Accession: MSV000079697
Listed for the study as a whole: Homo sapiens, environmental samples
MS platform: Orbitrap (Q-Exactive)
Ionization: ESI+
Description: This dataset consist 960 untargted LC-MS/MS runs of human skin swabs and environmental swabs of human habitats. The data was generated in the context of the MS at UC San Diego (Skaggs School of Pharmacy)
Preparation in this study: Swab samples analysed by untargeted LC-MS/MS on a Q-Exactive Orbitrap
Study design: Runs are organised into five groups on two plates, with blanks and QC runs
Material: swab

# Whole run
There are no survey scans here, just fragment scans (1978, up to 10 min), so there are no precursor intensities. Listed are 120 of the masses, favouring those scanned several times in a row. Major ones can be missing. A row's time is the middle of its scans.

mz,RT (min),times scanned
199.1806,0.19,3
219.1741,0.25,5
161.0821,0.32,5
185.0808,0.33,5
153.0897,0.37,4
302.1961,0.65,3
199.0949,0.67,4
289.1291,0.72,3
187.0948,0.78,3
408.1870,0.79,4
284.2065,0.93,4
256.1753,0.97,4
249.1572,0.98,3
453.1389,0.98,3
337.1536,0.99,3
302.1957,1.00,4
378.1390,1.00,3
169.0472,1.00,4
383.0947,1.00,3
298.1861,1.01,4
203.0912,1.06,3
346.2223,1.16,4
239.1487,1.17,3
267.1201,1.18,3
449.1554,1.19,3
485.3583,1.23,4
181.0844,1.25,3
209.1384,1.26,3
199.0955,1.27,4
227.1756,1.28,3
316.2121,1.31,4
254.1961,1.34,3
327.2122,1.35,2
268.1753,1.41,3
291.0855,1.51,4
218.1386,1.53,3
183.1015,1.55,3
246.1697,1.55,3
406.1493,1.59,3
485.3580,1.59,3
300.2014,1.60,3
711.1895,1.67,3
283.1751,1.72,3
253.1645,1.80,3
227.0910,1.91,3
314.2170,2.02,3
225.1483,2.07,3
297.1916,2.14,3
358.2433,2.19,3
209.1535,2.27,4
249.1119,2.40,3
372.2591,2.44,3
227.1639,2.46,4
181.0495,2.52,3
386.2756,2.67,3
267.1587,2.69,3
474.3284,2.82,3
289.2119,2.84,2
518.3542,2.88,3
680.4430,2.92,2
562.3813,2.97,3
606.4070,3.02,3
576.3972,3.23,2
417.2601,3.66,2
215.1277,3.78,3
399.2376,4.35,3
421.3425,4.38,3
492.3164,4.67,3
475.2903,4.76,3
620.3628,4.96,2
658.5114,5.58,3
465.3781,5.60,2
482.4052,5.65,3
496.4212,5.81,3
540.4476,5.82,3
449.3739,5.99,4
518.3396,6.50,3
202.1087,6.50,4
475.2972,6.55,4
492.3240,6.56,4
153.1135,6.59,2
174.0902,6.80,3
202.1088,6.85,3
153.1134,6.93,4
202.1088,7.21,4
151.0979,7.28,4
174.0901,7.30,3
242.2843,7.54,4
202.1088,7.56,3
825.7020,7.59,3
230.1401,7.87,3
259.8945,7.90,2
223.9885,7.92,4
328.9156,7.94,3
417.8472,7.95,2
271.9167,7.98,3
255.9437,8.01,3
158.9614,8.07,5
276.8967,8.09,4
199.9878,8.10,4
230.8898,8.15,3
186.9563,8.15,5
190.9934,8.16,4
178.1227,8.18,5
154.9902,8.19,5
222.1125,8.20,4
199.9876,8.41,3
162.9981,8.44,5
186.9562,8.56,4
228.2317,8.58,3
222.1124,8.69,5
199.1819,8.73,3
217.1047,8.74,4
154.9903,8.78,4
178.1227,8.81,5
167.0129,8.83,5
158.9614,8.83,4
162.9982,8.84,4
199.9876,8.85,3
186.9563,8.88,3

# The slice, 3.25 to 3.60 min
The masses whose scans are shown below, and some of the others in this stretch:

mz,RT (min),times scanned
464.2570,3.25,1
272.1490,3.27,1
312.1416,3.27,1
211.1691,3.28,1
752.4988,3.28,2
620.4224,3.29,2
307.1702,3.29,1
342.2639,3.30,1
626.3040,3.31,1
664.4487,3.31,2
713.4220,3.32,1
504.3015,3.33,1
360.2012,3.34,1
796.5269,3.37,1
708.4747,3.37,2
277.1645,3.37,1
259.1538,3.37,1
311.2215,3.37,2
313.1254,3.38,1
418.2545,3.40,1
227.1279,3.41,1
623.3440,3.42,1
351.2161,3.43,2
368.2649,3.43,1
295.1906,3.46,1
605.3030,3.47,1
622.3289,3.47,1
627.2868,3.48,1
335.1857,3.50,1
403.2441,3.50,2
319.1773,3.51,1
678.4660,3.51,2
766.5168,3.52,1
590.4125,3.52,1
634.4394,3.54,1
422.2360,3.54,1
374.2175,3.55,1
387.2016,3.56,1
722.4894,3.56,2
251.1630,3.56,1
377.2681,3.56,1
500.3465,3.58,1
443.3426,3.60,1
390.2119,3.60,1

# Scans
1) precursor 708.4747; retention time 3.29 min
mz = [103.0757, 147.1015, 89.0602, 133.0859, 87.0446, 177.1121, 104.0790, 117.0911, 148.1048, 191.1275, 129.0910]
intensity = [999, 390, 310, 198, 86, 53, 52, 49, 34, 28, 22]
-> Likely formula C32H66O15 ([M+NH4]+, ion C32H70NO15+). Estimated probability 0.70.
Peaks:
87.0446 C4H7O2+
89.0602 C4H9O2+
103.0757 C5H11O2+
117.0911 C6H13O2+
147.1015 C7H15O3+

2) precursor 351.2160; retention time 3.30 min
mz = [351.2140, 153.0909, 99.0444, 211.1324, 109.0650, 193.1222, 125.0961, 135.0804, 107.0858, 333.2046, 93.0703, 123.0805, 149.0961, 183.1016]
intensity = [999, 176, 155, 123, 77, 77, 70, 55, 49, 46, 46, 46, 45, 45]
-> By mass alone: 149.0961 C10H13O+, 135.0804 C9H11O+, 125.0961 C8H13O+, 123.0805 C8H11O+, 109.0650 C7H9O+, 107.0858 C8H11+, 99.0444 C5H7O2+, 93.0703 C7H9+.

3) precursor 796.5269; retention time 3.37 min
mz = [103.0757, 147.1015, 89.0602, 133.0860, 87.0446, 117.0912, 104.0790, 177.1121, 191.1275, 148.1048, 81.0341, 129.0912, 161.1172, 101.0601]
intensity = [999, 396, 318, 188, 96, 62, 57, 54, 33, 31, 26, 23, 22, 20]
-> By mass alone: 147.1015 C7H15O3+, 117.0912 C6H13O2+, 103.0757 C5H11O2+, 89.0602 C4H9O2+, 87.0446 C4H7O2+. Often a marker: 89.0602 (polyethylene glycol unit); isomers are possible.

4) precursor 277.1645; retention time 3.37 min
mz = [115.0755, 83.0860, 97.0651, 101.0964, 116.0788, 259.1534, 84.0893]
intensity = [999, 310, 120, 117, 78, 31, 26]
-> Likely formula C13H24O6 ([M+H]+, ion C13H25O6+). Estimated probability 0.87.
Peaks:
83.0860 C6H11+
97.0651 C6H9O+
101.0964 C6H13O+
115.0755 C6H11O2+

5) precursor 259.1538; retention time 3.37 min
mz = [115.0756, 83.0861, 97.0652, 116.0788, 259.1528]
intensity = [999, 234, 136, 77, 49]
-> Appears at about the same time as scan 4, and together they fit one molecule, C13H24O6, as [M+H]+ there and [M+H-H2O]+ here. So this ion is probably C13H23O5+.
Peaks:
83.0861 C6H11+
97.0652 C6H9O+
115.0756 C6H11O2+
259.1528 C13H23O5+ (precursor)

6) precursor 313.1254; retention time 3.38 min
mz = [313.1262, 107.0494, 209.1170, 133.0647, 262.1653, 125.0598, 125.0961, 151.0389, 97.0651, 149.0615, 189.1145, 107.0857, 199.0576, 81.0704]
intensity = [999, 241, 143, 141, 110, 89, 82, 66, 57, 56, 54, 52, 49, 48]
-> Best ion formula, uncertain: C13H22NaO7+. This ion alone may not settle the call. Estimated probability 0.84.
Peaks:
81.0704 C6H9+
97.0651 C6H9O+
107.0494 C7H7O+
107.0857 C8H11+
125.0598 C7H9O2+
125.0961 C8H13O+
133.0647 C9H9O+
151.0389 C8H7O3+
199.0576 C7H12NaO5+
209.1170 C12H17O3+
313.1262 C13H22NaO7+ (precursor)

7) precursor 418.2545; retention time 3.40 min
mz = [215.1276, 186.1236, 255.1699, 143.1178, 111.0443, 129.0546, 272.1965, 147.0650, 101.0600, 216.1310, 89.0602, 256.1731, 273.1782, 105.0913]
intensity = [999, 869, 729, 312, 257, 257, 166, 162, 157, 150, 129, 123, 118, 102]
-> Neutral losses: C6H10O4 to 272.1965. Candidate ion formulas, none certain: C19H36N3O7+ 0.80. If right, neutral C19H35N3O7, [M+H]+. Under C19H36N3O7+: peaks explained: 272.1965 C13H26N3O3+, 255.1699 C13H23N2O3+, 215.1276 C11H19O4+, 186.1236 C8H16N3O2+, 147.0650 C6H11O4+, 143.1178 C7H15N2O+, 129.0546 C6H9O3+, 111.0443 C6H7O2+, 105.0913 C5H13O2+, 101.0600 C5H9O2+, 89.0602 C4H9O2+.

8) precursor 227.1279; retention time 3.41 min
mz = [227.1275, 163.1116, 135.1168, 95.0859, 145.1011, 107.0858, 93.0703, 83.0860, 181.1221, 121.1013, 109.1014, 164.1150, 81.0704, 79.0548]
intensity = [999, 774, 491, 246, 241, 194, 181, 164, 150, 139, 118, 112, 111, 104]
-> Likely formula C12H18O4 ([M+H]+, ion C12H19O4+). Estimated probability 0.90.
Peaks:
79.0548 C6H7+
81.0704 C6H9+
83.0860 C6H11+
93.0703 C7H9+
95.0859 C7H11+
107.0858 C8H11+
109.1014 C8H13+
121.1013 C9H13+
135.1168 C10H15+ loss of C2H4O4
145.1011 C11H13+
163.1116 C11H15O+ loss of CH2O2 + H2O
181.1221 C11H17O2+ loss of CH2O2
227.1275 C12H19O4+ (precursor)

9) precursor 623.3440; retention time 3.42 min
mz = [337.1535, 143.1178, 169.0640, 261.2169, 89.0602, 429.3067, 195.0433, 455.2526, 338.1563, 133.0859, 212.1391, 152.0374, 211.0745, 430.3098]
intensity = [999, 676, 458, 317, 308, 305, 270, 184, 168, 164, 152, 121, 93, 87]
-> By mass alone: 143.1178 C7H15N2O+, 89.0602 C4H9O2+. Often a marker: 89.0602 (polyethylene glycol unit); isomers are possible.

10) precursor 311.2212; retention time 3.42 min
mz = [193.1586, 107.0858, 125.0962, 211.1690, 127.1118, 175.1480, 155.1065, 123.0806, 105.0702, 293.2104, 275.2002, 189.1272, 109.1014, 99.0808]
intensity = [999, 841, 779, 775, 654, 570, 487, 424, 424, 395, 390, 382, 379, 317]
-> Ion formula C18H31O4+; adduct and structure open. Estimated probability 1.00.
Peaks:
99.0808 C6H11O+
105.0702 C8H9+
107.0858 C8H11+
109.1014 C8H13+
123.0806 C8H11O+
125.0962 C8H13O+
127.1118 C8H15O+
155.1065 C9H15O2+
175.1480 C13H19+
193.1586 C13H21O+
211.1690 C13H23O2+
275.2002 C18H27O2+ loss of 2 H2O

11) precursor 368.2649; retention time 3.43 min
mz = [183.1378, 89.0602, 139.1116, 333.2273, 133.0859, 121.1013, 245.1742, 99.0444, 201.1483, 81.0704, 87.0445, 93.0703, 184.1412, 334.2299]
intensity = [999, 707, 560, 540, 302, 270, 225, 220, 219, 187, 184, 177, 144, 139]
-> Likely formula C17H34O7 ([M+NH4]+, ion C17H38NO7+). Estimated probability 0.96.
Peaks:
81.0704 C6H9+
87.0445 C4H7O2+
89.0602 C4H9O2+
93.0703 C7H9+
99.0444 C5H7O2+
121.1013 C9H13+
139.1116 C9H15O+
183.1378 C11H19O2+
201.1483 C11H21O3+
333.2273 C17H33O6+ loss of H2O + NH3

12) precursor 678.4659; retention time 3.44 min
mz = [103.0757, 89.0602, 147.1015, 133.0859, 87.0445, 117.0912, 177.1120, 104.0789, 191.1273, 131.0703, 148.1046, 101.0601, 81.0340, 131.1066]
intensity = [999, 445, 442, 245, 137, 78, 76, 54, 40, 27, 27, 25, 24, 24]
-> Best ion formula, uncertain: C31H68NO14+. Estimated probability 0.58.
Structure candidates for C31H64O14 [M+NH4]+, most likely first:
CCCCOCCOCCOCCOCCOCCOCCOCCOCCOCCOCCOCCOCCOCCOC (in silico), p=13%
other, p=87%
Peaks:
87.0445 C4H7O2+
89.0602 C4H9O2+
103.0757 C5H11O2+
117.0912 C6H13O2+
147.1015 C7H15O3+
191.1273 C9H19O4+

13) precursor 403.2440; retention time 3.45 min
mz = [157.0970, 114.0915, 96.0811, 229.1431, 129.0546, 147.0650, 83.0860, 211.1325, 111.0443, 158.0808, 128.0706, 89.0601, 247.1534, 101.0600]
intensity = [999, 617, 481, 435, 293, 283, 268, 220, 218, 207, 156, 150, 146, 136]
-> Candidate ion formulas, none certain: C19H35N2O7+ 0.89. If right, neutral C19H34N2O7, [M+H]+. Under C19H35N2O7+: fragments: 247.1534 C12H23O5+, 229.1431 C12H21O4+, 211.1325 C12H19O3+, 158.0808 C7H12NO3+, 157.0970 C7H13N2O2+, 147.0650 C6H11O4+, 129.0546 C6H9O3+, 128.0706 C6H10NO2+, 114.0915 C6H12NO+, 111.0443 C6H7O2+, 101.0600 C5H9O2+, 96.0811 C6H10N+, 89.0601 C4H9O2+, 83.0860 C6H11+.

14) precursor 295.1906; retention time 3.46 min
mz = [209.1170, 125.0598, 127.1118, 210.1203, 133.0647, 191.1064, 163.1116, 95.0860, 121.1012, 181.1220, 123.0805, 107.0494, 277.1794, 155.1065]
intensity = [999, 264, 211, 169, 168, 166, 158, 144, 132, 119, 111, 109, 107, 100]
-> Likely formula C17H26O4 ([M+H]+, ion C17H27O4+). Estimated probability 0.89.
Peaks:
95.0860 C7H11+
107.0494 C7H7O+
121.1012 C9H13+
123.0805 C8H11O+
125.0598 C7H9O2+
127.1118 C8H15O+
133.0647 C9H9O+
155.1065 C9H15O2+
163.1116 C11H15O+
181.1220 C11H17O2+
191.1064 C12H15O2+
209.1170 C12H17O3+ loss of C5H10O
277.1794 C17H25O3+ loss of H2O

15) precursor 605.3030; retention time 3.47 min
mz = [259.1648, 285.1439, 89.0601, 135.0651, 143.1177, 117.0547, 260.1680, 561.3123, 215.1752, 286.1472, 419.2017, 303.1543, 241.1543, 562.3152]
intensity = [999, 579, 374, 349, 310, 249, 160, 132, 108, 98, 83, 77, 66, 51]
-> By mass alone: 143.1177 C7H15N2O+, 117.0547 C5H9O3+, 89.0601 C4H9O2+. Often a marker: 89.0601 (polyethylene glycol unit); isomers are possible.

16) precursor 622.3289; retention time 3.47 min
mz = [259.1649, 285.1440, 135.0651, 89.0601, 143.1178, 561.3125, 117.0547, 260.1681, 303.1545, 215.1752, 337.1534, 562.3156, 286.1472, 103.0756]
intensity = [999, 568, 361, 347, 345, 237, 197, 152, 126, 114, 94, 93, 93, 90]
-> By mass alone: 143.1178 C7H15N2O+, 117.0547 C5H9O3+, 103.0756 C5H11O2+, 89.0601 C4H9O2+. Often a marker: 89.0601 (polyethylene glycol unit); isomers are possible.

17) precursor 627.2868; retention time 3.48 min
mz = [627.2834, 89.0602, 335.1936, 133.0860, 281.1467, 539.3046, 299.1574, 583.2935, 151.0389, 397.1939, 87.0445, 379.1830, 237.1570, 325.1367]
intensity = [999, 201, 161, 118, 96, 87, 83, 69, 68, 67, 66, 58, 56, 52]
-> By mass alone: 151.0389 C8H7O3+, 89.0602 C4H9O2+, 87.0445 C4H7O2+. Often a marker: 89.0602 (polyethylene glycol unit); isomers are possible.

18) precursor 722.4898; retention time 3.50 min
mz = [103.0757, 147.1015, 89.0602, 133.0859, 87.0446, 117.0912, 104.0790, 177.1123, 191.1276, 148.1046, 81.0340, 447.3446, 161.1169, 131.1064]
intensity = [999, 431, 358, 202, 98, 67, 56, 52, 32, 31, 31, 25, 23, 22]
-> By mass alone: 147.1015 C7H15O3+, 117.0912 C6H13O2+, 103.0757 C5H11O2+, 89.0602 C4H9O2+, 87.0446 C4H7O2+. Often a marker: 89.0602 (polyethylene glycol unit); isomers are possible.

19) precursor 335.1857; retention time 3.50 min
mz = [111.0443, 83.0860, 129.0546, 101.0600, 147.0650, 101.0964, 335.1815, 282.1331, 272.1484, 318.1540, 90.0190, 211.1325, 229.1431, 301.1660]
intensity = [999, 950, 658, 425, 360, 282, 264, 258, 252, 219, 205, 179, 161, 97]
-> By mass alone: 129.0546 C6H9O3+, 111.0443 C6H7O2+, 101.0964 C6H13O+, 101.0600 C5H9O2+, 83.0860 C6H11+. Candidate ion formulas, none certain: C19H27O5+ 0.49.

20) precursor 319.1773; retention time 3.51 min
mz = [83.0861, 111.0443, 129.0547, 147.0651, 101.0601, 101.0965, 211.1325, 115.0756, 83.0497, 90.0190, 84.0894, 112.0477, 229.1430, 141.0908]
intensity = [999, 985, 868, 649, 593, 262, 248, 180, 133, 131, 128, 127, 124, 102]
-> By mass alone: 141.0908 C8H13O2+, 129.0547 C6H9O3+, 115.0756 C6H11O2+, 111.0443 C6H7O2+, 101.0965 C6H13O+, 101.0601 C5H9O2+, 83.0861 C6H11+, 83.0497 C5H7O+.

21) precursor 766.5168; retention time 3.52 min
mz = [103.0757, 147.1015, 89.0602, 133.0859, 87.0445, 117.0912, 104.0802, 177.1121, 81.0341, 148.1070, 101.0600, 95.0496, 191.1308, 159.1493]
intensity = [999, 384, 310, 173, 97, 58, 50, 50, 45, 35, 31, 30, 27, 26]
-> By mass alone: 147.1015 C7H15O3+, 117.0912 C6H13O2+, 103.0757 C5H11O2+, 89.0602 C4H9O2+, 87.0445 C4H7O2+. Often a marker: 89.0602 (polyethylene glycol unit); isomers are possible.

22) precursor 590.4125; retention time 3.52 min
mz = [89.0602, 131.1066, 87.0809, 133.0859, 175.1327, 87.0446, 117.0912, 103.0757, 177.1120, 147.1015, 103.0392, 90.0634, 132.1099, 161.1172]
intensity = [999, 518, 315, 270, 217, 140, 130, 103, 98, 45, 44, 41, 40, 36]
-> Best ion formula, uncertain: C27H60NO12+. Estimated probability 0.80.
Peaks:
87.0446 C4H7O2+
87.0809 C5H11O+
89.0602 C4H9O2+
103.0392 C4H7O3+
103.0757 C5H11O2+
117.0912 C6H13O2+
131.1066 C7H15O2+
147.1015 C7H15O3+
175.1327 C9H19O3+

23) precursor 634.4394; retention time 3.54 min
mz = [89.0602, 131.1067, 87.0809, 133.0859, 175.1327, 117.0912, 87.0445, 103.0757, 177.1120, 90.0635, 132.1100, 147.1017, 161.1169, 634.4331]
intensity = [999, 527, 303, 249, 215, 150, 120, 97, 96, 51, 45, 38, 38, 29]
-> Best ion formula, uncertain: C29H64NO13+. This scan alone may not settle the call. Estimated probability 0.72.
Peaks:
87.0445 C4H7O2+
87.0809 C5H11O+
89.0602 C4H9O2+
103.0757 C5H11O2+
117.0912 C6H13O2+
131.1067 C7H15O2+
175.1327 C9H19O3+
634.4331 C29H64NO13+ (precursor)

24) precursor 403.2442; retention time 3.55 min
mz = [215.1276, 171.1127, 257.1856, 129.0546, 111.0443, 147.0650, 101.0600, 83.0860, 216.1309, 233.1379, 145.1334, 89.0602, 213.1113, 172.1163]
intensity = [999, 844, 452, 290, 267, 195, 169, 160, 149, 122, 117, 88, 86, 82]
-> By mass alone: 171.1127 C8H15N2O2+, 145.1334 C7H17N2O+, 129.0546 C6H9O3+, 111.0443 C6H7O2+, 101.0600 C5H9O2+, 89.0602 C4H9O2+, 83.0860 C6H11+. Candidate ion formulas, none certain: C19H35N2O7+ 0.39.

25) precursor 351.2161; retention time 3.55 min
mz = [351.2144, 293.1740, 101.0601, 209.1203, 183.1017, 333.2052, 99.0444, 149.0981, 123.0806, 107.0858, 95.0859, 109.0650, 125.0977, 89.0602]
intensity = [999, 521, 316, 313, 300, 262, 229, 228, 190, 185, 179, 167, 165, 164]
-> By mass alone: 123.0806 C8H11O+, 109.0650 C7H9O+, 107.0858 C8H11+, 101.0601 C5H9O2+, 99.0444 C5H7O2+, 95.0859 C7H11+, 89.0602 C4H9O2+. Often a marker: 89.0602 (polyethylene glycol unit); isomers are possible.

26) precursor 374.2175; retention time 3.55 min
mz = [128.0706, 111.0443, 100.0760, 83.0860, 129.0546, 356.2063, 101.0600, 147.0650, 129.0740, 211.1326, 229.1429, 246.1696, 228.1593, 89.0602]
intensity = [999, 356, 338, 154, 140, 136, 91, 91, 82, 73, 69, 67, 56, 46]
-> Ion C18H32NO7+; neutral C18H31NO7, RDBE 4; structure open.
Peaks:
83.0860 C6H11+
89.0602 C4H9O2+
100.0760 C5H10NO+
101.0600 C5H9O2+
111.0443 C6H7O2+
128.0706 C6H10NO2+
129.0546 C6H9O3+
147.0650 C6H11O4+
211.1326 C12H19O3+
228.1593 C12H22NO3+
229.1429 C12H21O4+
246.1696 C12H24NO4+
356.2063 C18H30NO6+ loss of H2O

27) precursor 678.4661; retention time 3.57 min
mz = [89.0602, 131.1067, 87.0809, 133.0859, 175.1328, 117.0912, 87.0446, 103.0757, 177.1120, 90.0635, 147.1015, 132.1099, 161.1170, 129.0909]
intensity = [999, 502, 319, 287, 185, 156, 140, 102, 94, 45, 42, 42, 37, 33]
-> Best ion formula, uncertain: C31H68NO14+. Estimated probability 0.75.
Peaks:
87.0446 C4H7O2+
87.0809 C5H11O+
89.0602 C4H9O2+
103.0757 C5H11O2+
117.0912 C6H13O2+
131.1067 C7H15O2+
147.1015 C7H15O3+
175.1328 C9H19O3+

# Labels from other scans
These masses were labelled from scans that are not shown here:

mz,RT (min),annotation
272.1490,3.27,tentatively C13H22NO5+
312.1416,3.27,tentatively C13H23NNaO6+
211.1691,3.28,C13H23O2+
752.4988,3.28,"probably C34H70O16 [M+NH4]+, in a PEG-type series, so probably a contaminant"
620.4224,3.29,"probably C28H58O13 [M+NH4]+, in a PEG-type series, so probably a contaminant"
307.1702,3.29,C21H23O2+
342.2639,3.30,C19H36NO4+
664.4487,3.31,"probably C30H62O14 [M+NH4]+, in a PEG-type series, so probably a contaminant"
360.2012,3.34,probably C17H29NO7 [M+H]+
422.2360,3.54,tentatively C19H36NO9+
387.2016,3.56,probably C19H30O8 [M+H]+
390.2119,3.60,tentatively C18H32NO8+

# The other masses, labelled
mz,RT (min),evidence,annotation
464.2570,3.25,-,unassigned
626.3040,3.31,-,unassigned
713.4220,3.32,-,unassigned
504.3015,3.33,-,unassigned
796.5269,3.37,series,"likely a PEG-type polymer or detergent, one of a series with steps of C2H4O"
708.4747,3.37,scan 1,"probably C32H66O15 [M+NH4]+, in a PEG-type series, so probably a contaminant"
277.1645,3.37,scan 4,probably C13H24O6 [M+H]+
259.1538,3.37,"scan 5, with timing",probably [M+H-H2O]+ of the molecule that gives 277.1645 (C13H24O6)
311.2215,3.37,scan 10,C18H31O4+
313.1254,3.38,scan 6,tentatively C13H22NaO7+
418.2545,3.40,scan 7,unassigned
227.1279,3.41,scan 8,probably C12H18O4 [M+H]+
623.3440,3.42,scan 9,unassigned
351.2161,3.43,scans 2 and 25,unassigned
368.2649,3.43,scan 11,probably C17H34O7 [M+NH4]+
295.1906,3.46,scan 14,probably C17H26O4 [M+H]+
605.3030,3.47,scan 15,unassigned
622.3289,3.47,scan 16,unassigned
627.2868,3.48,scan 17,unassigned
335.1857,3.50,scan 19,unassigned
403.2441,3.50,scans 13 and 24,unassigned
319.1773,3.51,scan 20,unassigned
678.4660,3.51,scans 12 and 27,tentatively C31H68NO14+
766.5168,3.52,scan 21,unassigned
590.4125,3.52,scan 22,tentatively C27H60NO12+
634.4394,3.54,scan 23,tentatively C29H64NO13+
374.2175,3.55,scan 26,C18H32NO7+
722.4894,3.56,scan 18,unassigned
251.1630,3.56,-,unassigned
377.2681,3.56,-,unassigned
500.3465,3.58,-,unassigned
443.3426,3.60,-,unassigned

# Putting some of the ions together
- At 3.37 min, 2 masses probably come from one molecule, C13H24O6: 277.1645 [M+H]+ and 259.1538 [M+H-H2O]+.